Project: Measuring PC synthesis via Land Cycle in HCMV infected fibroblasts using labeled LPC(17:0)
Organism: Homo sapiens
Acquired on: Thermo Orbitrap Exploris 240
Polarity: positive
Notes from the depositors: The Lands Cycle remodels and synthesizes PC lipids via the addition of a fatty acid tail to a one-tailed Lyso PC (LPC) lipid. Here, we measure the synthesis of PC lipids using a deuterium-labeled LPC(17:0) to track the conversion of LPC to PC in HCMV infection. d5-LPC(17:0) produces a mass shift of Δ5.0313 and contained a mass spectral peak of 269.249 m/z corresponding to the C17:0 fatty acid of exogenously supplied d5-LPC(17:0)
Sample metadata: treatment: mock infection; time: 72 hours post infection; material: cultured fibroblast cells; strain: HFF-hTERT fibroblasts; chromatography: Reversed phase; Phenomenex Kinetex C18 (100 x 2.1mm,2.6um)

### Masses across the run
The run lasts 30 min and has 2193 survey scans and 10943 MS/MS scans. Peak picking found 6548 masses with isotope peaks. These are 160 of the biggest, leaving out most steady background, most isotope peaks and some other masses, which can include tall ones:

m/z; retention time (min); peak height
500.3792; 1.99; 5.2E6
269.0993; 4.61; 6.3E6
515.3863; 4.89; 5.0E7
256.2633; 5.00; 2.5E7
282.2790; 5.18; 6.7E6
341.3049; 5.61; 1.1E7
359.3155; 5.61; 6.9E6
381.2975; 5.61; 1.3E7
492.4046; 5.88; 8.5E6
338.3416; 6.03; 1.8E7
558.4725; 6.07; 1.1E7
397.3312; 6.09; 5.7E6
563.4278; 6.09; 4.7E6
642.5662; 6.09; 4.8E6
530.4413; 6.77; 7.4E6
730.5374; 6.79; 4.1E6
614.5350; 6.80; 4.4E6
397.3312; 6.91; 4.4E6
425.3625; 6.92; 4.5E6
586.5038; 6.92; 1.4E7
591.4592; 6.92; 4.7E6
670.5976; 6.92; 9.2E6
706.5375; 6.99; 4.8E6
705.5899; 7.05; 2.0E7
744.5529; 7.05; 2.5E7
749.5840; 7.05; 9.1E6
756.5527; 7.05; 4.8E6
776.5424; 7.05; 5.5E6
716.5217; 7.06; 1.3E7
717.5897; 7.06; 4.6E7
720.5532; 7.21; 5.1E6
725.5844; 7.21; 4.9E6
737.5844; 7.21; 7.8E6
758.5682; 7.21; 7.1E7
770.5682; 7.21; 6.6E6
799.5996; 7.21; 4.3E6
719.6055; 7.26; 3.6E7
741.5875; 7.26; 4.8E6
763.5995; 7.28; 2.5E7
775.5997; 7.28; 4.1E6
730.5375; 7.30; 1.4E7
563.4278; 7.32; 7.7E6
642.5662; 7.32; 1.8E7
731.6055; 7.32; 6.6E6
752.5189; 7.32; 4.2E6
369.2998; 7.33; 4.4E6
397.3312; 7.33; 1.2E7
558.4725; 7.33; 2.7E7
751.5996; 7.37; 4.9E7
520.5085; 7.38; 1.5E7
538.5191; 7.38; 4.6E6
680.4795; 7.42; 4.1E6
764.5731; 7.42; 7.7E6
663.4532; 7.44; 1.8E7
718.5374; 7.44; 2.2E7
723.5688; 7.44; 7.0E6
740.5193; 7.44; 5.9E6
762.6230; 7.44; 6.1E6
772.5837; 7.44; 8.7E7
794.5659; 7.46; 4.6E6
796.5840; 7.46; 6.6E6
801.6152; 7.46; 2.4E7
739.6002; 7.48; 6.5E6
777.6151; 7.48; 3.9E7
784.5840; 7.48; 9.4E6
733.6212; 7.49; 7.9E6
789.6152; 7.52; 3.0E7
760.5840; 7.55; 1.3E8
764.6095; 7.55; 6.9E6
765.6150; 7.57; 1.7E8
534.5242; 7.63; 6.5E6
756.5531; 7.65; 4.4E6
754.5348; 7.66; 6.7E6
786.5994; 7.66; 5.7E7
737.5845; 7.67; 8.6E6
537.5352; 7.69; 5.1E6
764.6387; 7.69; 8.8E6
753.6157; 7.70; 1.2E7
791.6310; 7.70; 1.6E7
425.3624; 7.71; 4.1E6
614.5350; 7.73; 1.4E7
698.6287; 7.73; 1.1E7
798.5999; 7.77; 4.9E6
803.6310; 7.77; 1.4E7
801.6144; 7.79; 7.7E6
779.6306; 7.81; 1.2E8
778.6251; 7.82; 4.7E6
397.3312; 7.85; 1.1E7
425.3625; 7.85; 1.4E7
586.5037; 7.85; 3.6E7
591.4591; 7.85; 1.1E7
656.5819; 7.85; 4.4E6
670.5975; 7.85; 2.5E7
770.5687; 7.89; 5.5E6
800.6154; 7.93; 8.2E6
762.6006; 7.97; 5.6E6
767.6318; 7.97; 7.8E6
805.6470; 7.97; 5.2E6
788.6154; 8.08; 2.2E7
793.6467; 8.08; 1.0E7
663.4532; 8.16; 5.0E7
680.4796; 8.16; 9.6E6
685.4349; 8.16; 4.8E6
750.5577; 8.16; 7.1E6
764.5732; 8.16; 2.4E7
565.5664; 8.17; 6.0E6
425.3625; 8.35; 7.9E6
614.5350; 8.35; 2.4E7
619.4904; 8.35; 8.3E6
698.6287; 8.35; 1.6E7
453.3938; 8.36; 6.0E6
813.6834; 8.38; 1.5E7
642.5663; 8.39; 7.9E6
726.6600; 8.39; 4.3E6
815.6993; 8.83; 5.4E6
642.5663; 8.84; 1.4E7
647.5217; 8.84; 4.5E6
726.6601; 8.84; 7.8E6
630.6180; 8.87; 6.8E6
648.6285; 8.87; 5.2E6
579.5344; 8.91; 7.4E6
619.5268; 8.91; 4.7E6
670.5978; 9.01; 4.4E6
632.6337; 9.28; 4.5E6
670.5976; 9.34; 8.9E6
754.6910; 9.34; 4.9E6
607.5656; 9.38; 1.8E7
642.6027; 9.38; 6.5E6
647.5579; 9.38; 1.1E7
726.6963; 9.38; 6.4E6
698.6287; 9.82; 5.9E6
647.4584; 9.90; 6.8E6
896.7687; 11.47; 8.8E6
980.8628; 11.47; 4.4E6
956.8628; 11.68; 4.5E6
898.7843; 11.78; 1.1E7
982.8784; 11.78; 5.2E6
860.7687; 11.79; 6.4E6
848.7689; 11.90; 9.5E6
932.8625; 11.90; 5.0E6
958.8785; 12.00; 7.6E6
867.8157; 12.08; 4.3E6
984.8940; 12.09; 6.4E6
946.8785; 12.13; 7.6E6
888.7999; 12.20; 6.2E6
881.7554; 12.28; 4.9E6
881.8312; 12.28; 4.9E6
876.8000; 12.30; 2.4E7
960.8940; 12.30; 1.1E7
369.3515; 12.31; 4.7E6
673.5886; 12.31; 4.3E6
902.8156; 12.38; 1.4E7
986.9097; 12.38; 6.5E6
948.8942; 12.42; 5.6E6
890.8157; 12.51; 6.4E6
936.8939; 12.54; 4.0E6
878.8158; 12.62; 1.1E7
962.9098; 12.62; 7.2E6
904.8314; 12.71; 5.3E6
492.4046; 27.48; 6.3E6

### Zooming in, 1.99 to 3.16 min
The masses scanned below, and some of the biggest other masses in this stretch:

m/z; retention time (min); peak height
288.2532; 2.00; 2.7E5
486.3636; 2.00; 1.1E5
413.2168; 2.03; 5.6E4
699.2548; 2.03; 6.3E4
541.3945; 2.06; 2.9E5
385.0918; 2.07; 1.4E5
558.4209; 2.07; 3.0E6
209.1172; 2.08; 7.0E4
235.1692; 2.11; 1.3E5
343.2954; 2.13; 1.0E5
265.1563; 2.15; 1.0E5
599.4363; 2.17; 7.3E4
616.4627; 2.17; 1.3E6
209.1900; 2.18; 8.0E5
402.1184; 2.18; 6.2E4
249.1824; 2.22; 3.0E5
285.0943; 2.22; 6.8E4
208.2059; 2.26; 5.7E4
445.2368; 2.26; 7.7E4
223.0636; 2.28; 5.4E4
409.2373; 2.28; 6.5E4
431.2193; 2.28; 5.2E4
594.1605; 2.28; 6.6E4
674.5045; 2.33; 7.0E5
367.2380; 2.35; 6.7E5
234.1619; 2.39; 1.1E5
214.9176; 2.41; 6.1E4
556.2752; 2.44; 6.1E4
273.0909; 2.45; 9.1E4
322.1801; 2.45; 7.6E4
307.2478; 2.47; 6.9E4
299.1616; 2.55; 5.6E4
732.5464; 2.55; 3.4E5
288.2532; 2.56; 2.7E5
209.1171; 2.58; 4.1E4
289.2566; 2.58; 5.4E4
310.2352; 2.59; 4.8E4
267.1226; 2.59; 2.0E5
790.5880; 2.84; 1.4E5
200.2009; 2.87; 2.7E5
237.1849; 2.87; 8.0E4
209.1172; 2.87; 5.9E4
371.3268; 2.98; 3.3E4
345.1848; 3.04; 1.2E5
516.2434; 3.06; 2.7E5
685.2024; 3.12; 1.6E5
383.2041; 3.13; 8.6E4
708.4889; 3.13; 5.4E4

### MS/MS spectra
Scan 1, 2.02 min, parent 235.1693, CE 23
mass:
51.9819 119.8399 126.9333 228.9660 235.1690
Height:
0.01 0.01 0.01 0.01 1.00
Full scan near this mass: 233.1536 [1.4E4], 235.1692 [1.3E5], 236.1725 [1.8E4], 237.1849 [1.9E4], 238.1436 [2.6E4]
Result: The ion is C15H23O2+. A better scan would help confirm this.

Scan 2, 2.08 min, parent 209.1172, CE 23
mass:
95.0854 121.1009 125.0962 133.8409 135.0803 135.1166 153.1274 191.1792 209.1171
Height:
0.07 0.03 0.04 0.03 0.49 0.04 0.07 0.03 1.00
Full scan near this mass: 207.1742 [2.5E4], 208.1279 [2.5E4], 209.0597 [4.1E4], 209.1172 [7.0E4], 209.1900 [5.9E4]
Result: The ion is C12H17O3+.
Fragment ions:
  209.1171 = precursor
  153.1274 = C10H17O+ (loss of C2O2)
  135.1166 = C10H15+ (loss of C2H2O3)
  135.0803 = C9H11O+ (loss of C3H6O2)
  125.0962 = C8H13O+ (loss of C4H4O2)
  121.1009 = C9H13+ (loss of C3H4O3)
  95.0854 = C7H11+

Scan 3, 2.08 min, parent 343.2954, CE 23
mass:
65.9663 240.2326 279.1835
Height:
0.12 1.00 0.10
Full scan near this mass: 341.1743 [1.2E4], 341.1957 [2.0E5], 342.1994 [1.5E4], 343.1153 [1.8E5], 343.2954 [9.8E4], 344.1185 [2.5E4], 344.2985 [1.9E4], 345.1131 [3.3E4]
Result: The ion is C19H39N2O3+.
Fragment ions:
  240.2326 = C15H30NO+

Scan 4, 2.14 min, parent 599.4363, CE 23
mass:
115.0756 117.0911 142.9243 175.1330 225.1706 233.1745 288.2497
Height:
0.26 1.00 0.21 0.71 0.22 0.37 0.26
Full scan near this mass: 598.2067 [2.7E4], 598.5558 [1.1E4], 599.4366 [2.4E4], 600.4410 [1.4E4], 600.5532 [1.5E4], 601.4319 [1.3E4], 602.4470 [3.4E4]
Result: PPG (10), CC(O)COC(C)COC(C)COC(C)COC(C)COC(C)COC(C)COC(C)COC(C)COC(C)CO or a close isomer (C30H62O11, [M+H]+). Likely class: Organooxygen compounds.
Candidates for C30H62O11 [M+H]+, with the chance of each:
  49% PPG (10), CC(O)COC(C)COC(C)COC(C)COC(C)COC(C)COC(C)COC(C)COC(C)COC(C)CO
  9% CC(O)COC(C)COC(C)COC(C)COC(C)COCC(C)OCC(C)OCC(C)OCC(C)OCC(C)O
  42% other
Fragment ions:
  233.1745 = C12H25O4+
  175.1330 = C9H19O3+
  117.0911 = C6H13O2+
  115.0756 = C6H11O2+

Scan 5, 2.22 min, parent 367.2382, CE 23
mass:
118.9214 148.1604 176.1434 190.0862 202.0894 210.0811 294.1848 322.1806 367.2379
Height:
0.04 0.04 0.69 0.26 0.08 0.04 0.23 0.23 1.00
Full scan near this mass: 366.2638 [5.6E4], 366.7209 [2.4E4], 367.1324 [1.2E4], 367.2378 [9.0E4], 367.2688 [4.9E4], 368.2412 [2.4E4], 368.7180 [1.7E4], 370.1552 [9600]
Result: C23H30N2O2, seen as [M+H]+; assigned to 2-Benzyl-2-dimethylamino-1-(4-morpholinophenyl)-1-butanone, CCC(Cc1ccccc1)(C(=O)c1ccc(N2CCOCC2)cc1)N(C)C. Likely class: Oxazinanes.
Candidates for C23H30N2O2 [M+H]+, with the chance of each:
  93% 2-Benzyl-2-dimethylamino-1-(4-morpholinophenyl)-1-butanone, CCC(Cc1ccccc1)(C(=O)c1ccc(N2CCOCC2)cc1)N(C)C
  7% other
Fragment ions:
  367.2379 = precursor
  322.1806 = C21H24NO2+ (loss of C2H7N)
  294.1848 = C20H24NO+ (loss of C3H7NO)
  190.0862 = C11H12NO2+ (*C(=O)c1ccc(N2CCOCC2)cc1)
  176.1434 = C12H18N+ (*C(CC)(Cc1ccccc1)N(C)C)

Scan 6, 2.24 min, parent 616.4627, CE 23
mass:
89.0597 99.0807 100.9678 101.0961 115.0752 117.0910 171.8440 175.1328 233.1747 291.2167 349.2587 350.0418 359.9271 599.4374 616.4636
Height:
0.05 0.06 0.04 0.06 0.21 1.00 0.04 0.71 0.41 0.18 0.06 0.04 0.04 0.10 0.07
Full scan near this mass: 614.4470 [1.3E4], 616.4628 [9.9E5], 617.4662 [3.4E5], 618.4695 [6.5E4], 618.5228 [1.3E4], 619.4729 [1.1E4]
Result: Appears at about the same time as scan 4, and together they fit one molecule, C30H62O11, as [M+H]+ there and [M+NH4]+ here. PPG (10), CC(O)COC(C)COC(C)COC(C)COC(C)COC(C)COC(C)COC(C)COC(C)COC(C)CO or a close isomer (C30H62O11, [M+NH4]+). Likely class: Organooxygen compounds.
Candidates for C30H62O11 [M+NH4]+, with the chance of each:
  47% PPG (10), CC(O)COC(C)COC(C)COC(C)COC(C)COC(C)COC(C)COC(C)COC(C)COC(C)CO
  10% CC(O)COC(C)COC(C)COC(C)COC(C)COCC(C)OCC(C)OCC(C)OCC(C)OCC(C)O
  43% other
Fragment ions:
  616.4636 = precursor
  599.4374 = C30H63O11+ (loss of NH3)
  291.2167 = C15H31O5+
  233.1747 = C12H25O4+
  175.1328 = C9H19O3+
  117.0910 = C6H13O2+
  115.0752 = C6H11O2+
  101.0961 = C6H13O+
  99.0807 = C6H11O+
  89.0597 = C4H9O2+

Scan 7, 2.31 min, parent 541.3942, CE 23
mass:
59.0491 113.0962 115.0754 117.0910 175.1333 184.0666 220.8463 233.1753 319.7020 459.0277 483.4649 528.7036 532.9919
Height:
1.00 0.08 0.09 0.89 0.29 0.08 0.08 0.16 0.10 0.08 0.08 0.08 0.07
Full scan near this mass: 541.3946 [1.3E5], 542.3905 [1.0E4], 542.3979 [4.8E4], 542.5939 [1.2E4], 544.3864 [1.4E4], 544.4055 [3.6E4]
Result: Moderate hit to PPG (9), O(CC(C)OCC(C)OCC(C)OCC(C)O)C(C)COC(C)COC(C)COC(C)COC(C)CO; C27H56O10 as [M+H]+. The formula is firmer than the structure. (Organic oxygen compounds / Organooxygen compounds).
Fragment ions:
  233.1753 = C12H25O4+
  175.1333 = C9H19O3+
  117.0910 = C6H13O2+
  115.0754 = C6H11O2+
  59.0491 = C3H7O+

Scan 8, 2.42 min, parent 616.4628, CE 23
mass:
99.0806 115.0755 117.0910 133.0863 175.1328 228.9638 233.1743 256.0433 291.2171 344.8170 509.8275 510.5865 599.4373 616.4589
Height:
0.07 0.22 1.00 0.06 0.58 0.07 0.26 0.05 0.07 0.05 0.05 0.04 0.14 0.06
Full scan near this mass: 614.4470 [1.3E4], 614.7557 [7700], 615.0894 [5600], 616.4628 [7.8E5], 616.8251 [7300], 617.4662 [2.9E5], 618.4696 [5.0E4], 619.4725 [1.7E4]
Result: This mass peaks at the same time as that of scan 4, and the two masses fit one molecule, C30H62O11, as [M+H]+ there and [M+NH4]+ here. PPG (10), CC(O)COC(C)COC(C)COC(C)COC(C)COC(C)COC(C)COC(C)COC(C)COC(C)CO or a close isomer (C30H62O11, [M+NH4]+). Likely class: Organooxygen compounds.
Candidates for C30H62O11 [M+NH4]+, with the chance of each:
  47% PPG (10), CC(O)COC(C)COC(C)COC(C)COC(C)COC(C)COC(C)COC(C)COC(C)COC(C)CO
  10% CC(O)COC(C)COC(C)COC(C)COC(C)COCC(C)OCC(C)OCC(C)OCC(C)OCC(C)O
  43% other
Fragment ions:
  616.4589 = precursor
  599.4373 = C30H63O11+ (loss of NH3)
  291.2171 = C15H31O5+
  233.1743 = C12H25O4+
  175.1328 = C9H19O3+
  133.0863 = C6H13O3+
  117.0910 = C6H13O2+
  115.0755 = C6H11O2+
  99.0806 = C6H11O+

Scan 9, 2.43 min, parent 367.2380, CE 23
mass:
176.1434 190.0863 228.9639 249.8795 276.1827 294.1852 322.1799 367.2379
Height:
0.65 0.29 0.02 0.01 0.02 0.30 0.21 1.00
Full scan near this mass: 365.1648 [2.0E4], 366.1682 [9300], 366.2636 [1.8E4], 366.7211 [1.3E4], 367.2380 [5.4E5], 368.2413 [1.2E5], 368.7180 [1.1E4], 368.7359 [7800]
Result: C23H30N2O2, seen as [M+H]+. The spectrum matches 2-Benzyl-2-dimethylamino-1-(4-morpholinophenyl)-1-butanone, CCC(Cc1ccccc1)(C(=O)c1ccc(N2CCOCC2)cc1)N(C)C (MSI level 2).
Fragment ions:
  367.2379 = precursor
  322.1799 = C21H24NO2+ (loss of C2H7N)
  294.1852 = C20H24NO+ (loss of C3H7NO)
  190.0863 = C11H12NO2+ (*C(=O)c1ccc(N2CCOCC2)cc1)
  176.1434 = C12H18N+ (*C(CC)(Cc1ccccc1)N(C)C)

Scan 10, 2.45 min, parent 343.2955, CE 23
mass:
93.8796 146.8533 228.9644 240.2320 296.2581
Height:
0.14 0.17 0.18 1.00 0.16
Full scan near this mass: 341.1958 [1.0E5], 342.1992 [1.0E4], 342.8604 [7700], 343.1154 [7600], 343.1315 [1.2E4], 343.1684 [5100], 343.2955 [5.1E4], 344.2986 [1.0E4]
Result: The ion is C19H39N2O3+.
Fragment ions:
  296.2581 = C18H34NO2+ (loss of CH5NO)
  240.2320 = C15H30NO+

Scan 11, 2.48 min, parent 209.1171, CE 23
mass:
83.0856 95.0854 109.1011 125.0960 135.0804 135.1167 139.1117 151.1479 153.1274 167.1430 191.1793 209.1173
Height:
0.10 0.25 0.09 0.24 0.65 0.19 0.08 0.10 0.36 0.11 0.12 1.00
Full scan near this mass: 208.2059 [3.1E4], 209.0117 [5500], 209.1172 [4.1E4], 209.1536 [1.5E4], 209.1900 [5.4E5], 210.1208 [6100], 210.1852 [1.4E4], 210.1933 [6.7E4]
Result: The ion is C12H17O3+.
Fragment ions:
  209.1173 = precursor
  153.1274 = C10H17O+ (loss of C2O2)
  139.1117 = C9H15O+ (loss of C3H2O2)
  135.1167 = C10H15+ (loss of C2H2O3)
  135.0804 = C9H11O+ (loss of C3H6O2)
  125.0960 = C8H13O+ (loss of C4H4O2)
  109.1011 = C8H13+
  95.0854 = C7H11+
  83.0856 = C6H11+

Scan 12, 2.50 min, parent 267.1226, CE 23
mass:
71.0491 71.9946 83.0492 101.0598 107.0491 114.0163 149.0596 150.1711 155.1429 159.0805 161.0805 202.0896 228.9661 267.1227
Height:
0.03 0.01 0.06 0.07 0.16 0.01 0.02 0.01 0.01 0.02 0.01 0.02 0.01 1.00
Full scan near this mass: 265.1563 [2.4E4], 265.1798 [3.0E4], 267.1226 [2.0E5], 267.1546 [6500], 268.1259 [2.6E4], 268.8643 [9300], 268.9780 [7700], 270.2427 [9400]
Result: The ion is C14H19O5+.
Fragment ions:
  267.1227 = precursor
  161.0805 = C7H13O4+
  159.0805 = C11H11O+
  149.0596 = C9H9O2+
  107.0491 = C7H7O+
  101.0598 = C5H9O2+
  83.0492 = C5H7O+
  71.0491 = C4H7O+

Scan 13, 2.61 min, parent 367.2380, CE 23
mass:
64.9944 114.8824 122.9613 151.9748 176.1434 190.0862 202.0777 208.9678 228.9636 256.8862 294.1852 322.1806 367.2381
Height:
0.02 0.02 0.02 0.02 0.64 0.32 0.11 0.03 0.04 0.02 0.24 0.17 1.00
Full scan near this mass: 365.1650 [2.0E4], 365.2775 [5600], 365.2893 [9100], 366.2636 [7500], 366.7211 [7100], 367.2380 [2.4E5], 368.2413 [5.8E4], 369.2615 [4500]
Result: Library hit: 2-Benzyl-2-dimethylamino-1-(4-morpholinophenyl)-1-butanone; C23H30N2O2; [M+H]+; CCC(Cc1ccccc1)(C(=O)c1ccc(N2CCOCC2)cc1)N(C)C.
Fragment ions:
  367.2381 = precursor
  322.1806 = C21H24NO2+ (loss of C2H7N)
  294.1852 = C20H24NO+ (loss of C3H7NO)
  190.0862 = C11H12NO2+ (*C(=O)c1ccc(N2CCOCC2)cc1)
  176.1434 = C12H18N+ (*C(CC)(Cc1ccccc1)N(C)C)

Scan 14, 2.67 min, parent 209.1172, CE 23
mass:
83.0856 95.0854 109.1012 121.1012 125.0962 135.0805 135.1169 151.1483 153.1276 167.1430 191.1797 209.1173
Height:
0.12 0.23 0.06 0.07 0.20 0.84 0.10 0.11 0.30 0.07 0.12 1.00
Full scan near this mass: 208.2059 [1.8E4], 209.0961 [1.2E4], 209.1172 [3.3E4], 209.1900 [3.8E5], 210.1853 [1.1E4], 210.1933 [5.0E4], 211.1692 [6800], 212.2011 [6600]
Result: The ion is C12H17O3+.
Fragment ions:
  209.1173 = precursor
  153.1276 = C10H17O+ (loss of C2O2)
  135.1169 = C10H15+ (loss of C2H2O3)
  135.0805 = C9H11O+ (loss of C3H6O2)
  125.0962 = C8H13O+ (loss of C4H4O2)
  121.1012 = C9H13+ (loss of C3H4O3)
  109.1012 = C8H13+
  95.0854 = C7H11+
  83.0856 = C6H11+

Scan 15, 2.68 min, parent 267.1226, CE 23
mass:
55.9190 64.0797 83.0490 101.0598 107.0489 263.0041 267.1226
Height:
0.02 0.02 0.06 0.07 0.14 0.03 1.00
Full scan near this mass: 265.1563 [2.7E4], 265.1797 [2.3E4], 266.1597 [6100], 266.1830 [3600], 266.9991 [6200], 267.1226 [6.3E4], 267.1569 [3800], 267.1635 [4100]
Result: The ion is C14H19O5+.
Fragment ions:
  267.1226 = precursor
  107.0489 = C7H7O+
  101.0598 = C5H9O2+
  83.0490 = C5H7O+

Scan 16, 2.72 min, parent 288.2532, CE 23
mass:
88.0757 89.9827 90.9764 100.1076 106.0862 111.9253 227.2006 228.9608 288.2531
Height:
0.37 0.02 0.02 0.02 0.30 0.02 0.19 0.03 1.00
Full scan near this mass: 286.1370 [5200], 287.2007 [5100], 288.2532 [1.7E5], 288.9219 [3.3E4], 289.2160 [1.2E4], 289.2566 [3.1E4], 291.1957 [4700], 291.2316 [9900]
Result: Lauryl diethanolamide, CCCCCCCCCCCC(=O)N(CCO)CCO or a close isomer (C16H33NO3, [M+H]+).
Candidates for C16H33NO3 [M+H]+, with the chance of each:
  16% Lauryl diethanolamide, CCCCCCCCCCCC(=O)N(CCO)CCO
  84% other
Fragment ions:
  288.2531 = precursor
  227.2006 = C14H27O2+ (loss of C2H7NO)
  106.0862 = C4H12NO2+
  88.0757 = C4H10NO+

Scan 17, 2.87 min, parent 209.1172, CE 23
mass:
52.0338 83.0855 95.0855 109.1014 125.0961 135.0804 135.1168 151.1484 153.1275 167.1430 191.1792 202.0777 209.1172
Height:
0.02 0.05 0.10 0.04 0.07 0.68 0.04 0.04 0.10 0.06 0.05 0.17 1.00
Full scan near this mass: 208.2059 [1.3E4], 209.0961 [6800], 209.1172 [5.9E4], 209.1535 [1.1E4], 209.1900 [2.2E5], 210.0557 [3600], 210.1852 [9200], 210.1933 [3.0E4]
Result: The ion is C12H17O3+.
Fragment ions:
  209.1172 = precursor
  153.1275 = C10H17O+ (loss of C2O2)
  135.1168 = C10H15+ (loss of C2H2O3)
  135.0804 = C9H11O+ (loss of C3H6O2)
  125.0961 = C8H13O+ (loss of C4H4O2)
  109.1014 = C8H13+
  95.0855 = C7H11+
  83.0855 = C6H11+

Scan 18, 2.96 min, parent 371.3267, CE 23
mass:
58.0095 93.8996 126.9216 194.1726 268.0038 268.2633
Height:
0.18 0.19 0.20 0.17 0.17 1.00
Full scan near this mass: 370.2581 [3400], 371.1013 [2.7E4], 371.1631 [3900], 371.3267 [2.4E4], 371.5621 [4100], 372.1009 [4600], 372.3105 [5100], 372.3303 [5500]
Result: Best ion formula, uncertain: C21H43N2O3+. The spectrum may be mixed.
Fragment ions:
  268.2633 = C17H34NO+

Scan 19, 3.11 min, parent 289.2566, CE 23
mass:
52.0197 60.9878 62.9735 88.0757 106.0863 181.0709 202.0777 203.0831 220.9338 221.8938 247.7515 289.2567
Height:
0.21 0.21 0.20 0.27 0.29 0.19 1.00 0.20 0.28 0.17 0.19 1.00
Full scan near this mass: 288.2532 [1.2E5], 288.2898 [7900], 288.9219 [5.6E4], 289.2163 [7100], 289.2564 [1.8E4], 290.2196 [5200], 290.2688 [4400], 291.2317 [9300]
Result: The ion is C16H34NO3+. The selected precursor is its M+1 isotope peak. The spectrum may be mixed.

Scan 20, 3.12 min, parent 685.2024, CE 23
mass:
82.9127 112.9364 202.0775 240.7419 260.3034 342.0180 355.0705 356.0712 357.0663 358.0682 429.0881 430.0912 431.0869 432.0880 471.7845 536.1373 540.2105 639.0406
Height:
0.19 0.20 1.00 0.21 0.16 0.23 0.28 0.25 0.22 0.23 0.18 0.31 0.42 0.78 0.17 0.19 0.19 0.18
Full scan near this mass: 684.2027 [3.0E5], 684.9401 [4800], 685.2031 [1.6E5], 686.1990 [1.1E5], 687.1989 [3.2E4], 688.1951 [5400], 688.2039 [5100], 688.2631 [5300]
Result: Reads as siloxane background ion. A better scan would help confirm this.

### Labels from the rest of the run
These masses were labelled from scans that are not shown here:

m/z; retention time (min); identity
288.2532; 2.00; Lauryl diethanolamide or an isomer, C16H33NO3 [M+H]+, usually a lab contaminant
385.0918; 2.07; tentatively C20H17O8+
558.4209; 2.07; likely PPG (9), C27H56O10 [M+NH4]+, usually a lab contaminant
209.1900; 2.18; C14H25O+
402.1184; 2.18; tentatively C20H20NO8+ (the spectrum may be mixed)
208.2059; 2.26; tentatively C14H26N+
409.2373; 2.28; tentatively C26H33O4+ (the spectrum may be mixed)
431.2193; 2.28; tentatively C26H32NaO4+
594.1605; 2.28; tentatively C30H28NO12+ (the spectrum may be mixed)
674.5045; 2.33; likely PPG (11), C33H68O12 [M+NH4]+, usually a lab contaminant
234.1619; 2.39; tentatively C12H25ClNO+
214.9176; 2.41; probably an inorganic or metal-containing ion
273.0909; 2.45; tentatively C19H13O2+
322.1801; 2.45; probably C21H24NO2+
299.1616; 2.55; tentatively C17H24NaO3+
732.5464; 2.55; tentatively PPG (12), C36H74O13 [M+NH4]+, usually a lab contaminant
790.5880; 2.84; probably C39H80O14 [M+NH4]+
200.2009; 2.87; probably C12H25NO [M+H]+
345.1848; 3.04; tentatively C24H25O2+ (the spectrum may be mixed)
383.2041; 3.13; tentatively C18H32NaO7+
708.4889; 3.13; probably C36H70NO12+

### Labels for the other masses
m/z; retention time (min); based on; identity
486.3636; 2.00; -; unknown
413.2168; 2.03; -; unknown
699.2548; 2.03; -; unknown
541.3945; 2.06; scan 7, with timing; probably [M+H]+ of the molecule that gives 558.4209 (likely PPG (9)), usually a lab contaminant
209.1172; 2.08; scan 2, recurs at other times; C12H17O3+ (perhaps background, or a peak's tail)
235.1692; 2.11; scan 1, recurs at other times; probably C15H23O2+ (perhaps background, or a peak's tail)
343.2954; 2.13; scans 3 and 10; C19H39N2O3+
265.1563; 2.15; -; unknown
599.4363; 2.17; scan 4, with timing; probably [M+H]+ of the molecule that gives 616.4627 (PPG (10) or an isomer), usually a lab contaminant
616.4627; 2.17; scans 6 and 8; PPG (10) or an isomer, C30H62O11 [M+NH4]+, usually a lab contaminant
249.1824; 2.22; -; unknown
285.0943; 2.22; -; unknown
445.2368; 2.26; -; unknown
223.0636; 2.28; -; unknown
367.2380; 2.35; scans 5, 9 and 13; 2-Benzyl-2-dimethylamino-1-(4-morpholinophenyl)-1-butanone, C23H30N2O2 [M+H]+, usually a lab contaminant
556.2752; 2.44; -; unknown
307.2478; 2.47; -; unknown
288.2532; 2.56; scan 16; Lauryl diethanolamide or an isomer, C16H33NO3 [M+H]+, usually a lab contaminant
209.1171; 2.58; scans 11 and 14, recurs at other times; C12H17O3+ (perhaps background, or a peak's tail)
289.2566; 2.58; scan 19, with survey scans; probably an isotope peak of 288.2532
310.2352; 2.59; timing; probably [M+Na]+ of the molecule that gives 288.2532 (Lauryl diethanolamide or an isomer), usually a lab contaminant
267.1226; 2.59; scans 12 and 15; C14H19O5+
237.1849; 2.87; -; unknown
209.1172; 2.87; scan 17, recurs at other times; C12H17O3+ (perhaps background, or a peak's tail)
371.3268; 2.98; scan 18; tentatively C21H43N2O3+ (the spectrum may be mixed)
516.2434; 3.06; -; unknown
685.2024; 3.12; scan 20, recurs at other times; probably a siloxane background ion (perhaps background, or a peak's tail)

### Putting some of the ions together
- At 2.07 min, 2 masses probably come from one molecule, likely PPG (9) (C27H56O10), usually a lab contaminant: 558.4209 [M+NH4]+ and 541.3945 [M+H]+.
- At 2.17 min, 2 masses probably come from one molecule, PPG (10) or an isomer (C30H62O11), usually a lab contaminant: 616.4627 [M+NH4]+ and 599.4363 [M+H]+.
- At 2.56 min, 2 masses probably come from one molecule, Lauryl diethanolamide or an isomer (C16H33NO3), usually a lab contaminant: 288.2532 [M+H]+ and 310.2352 [M+Na]+.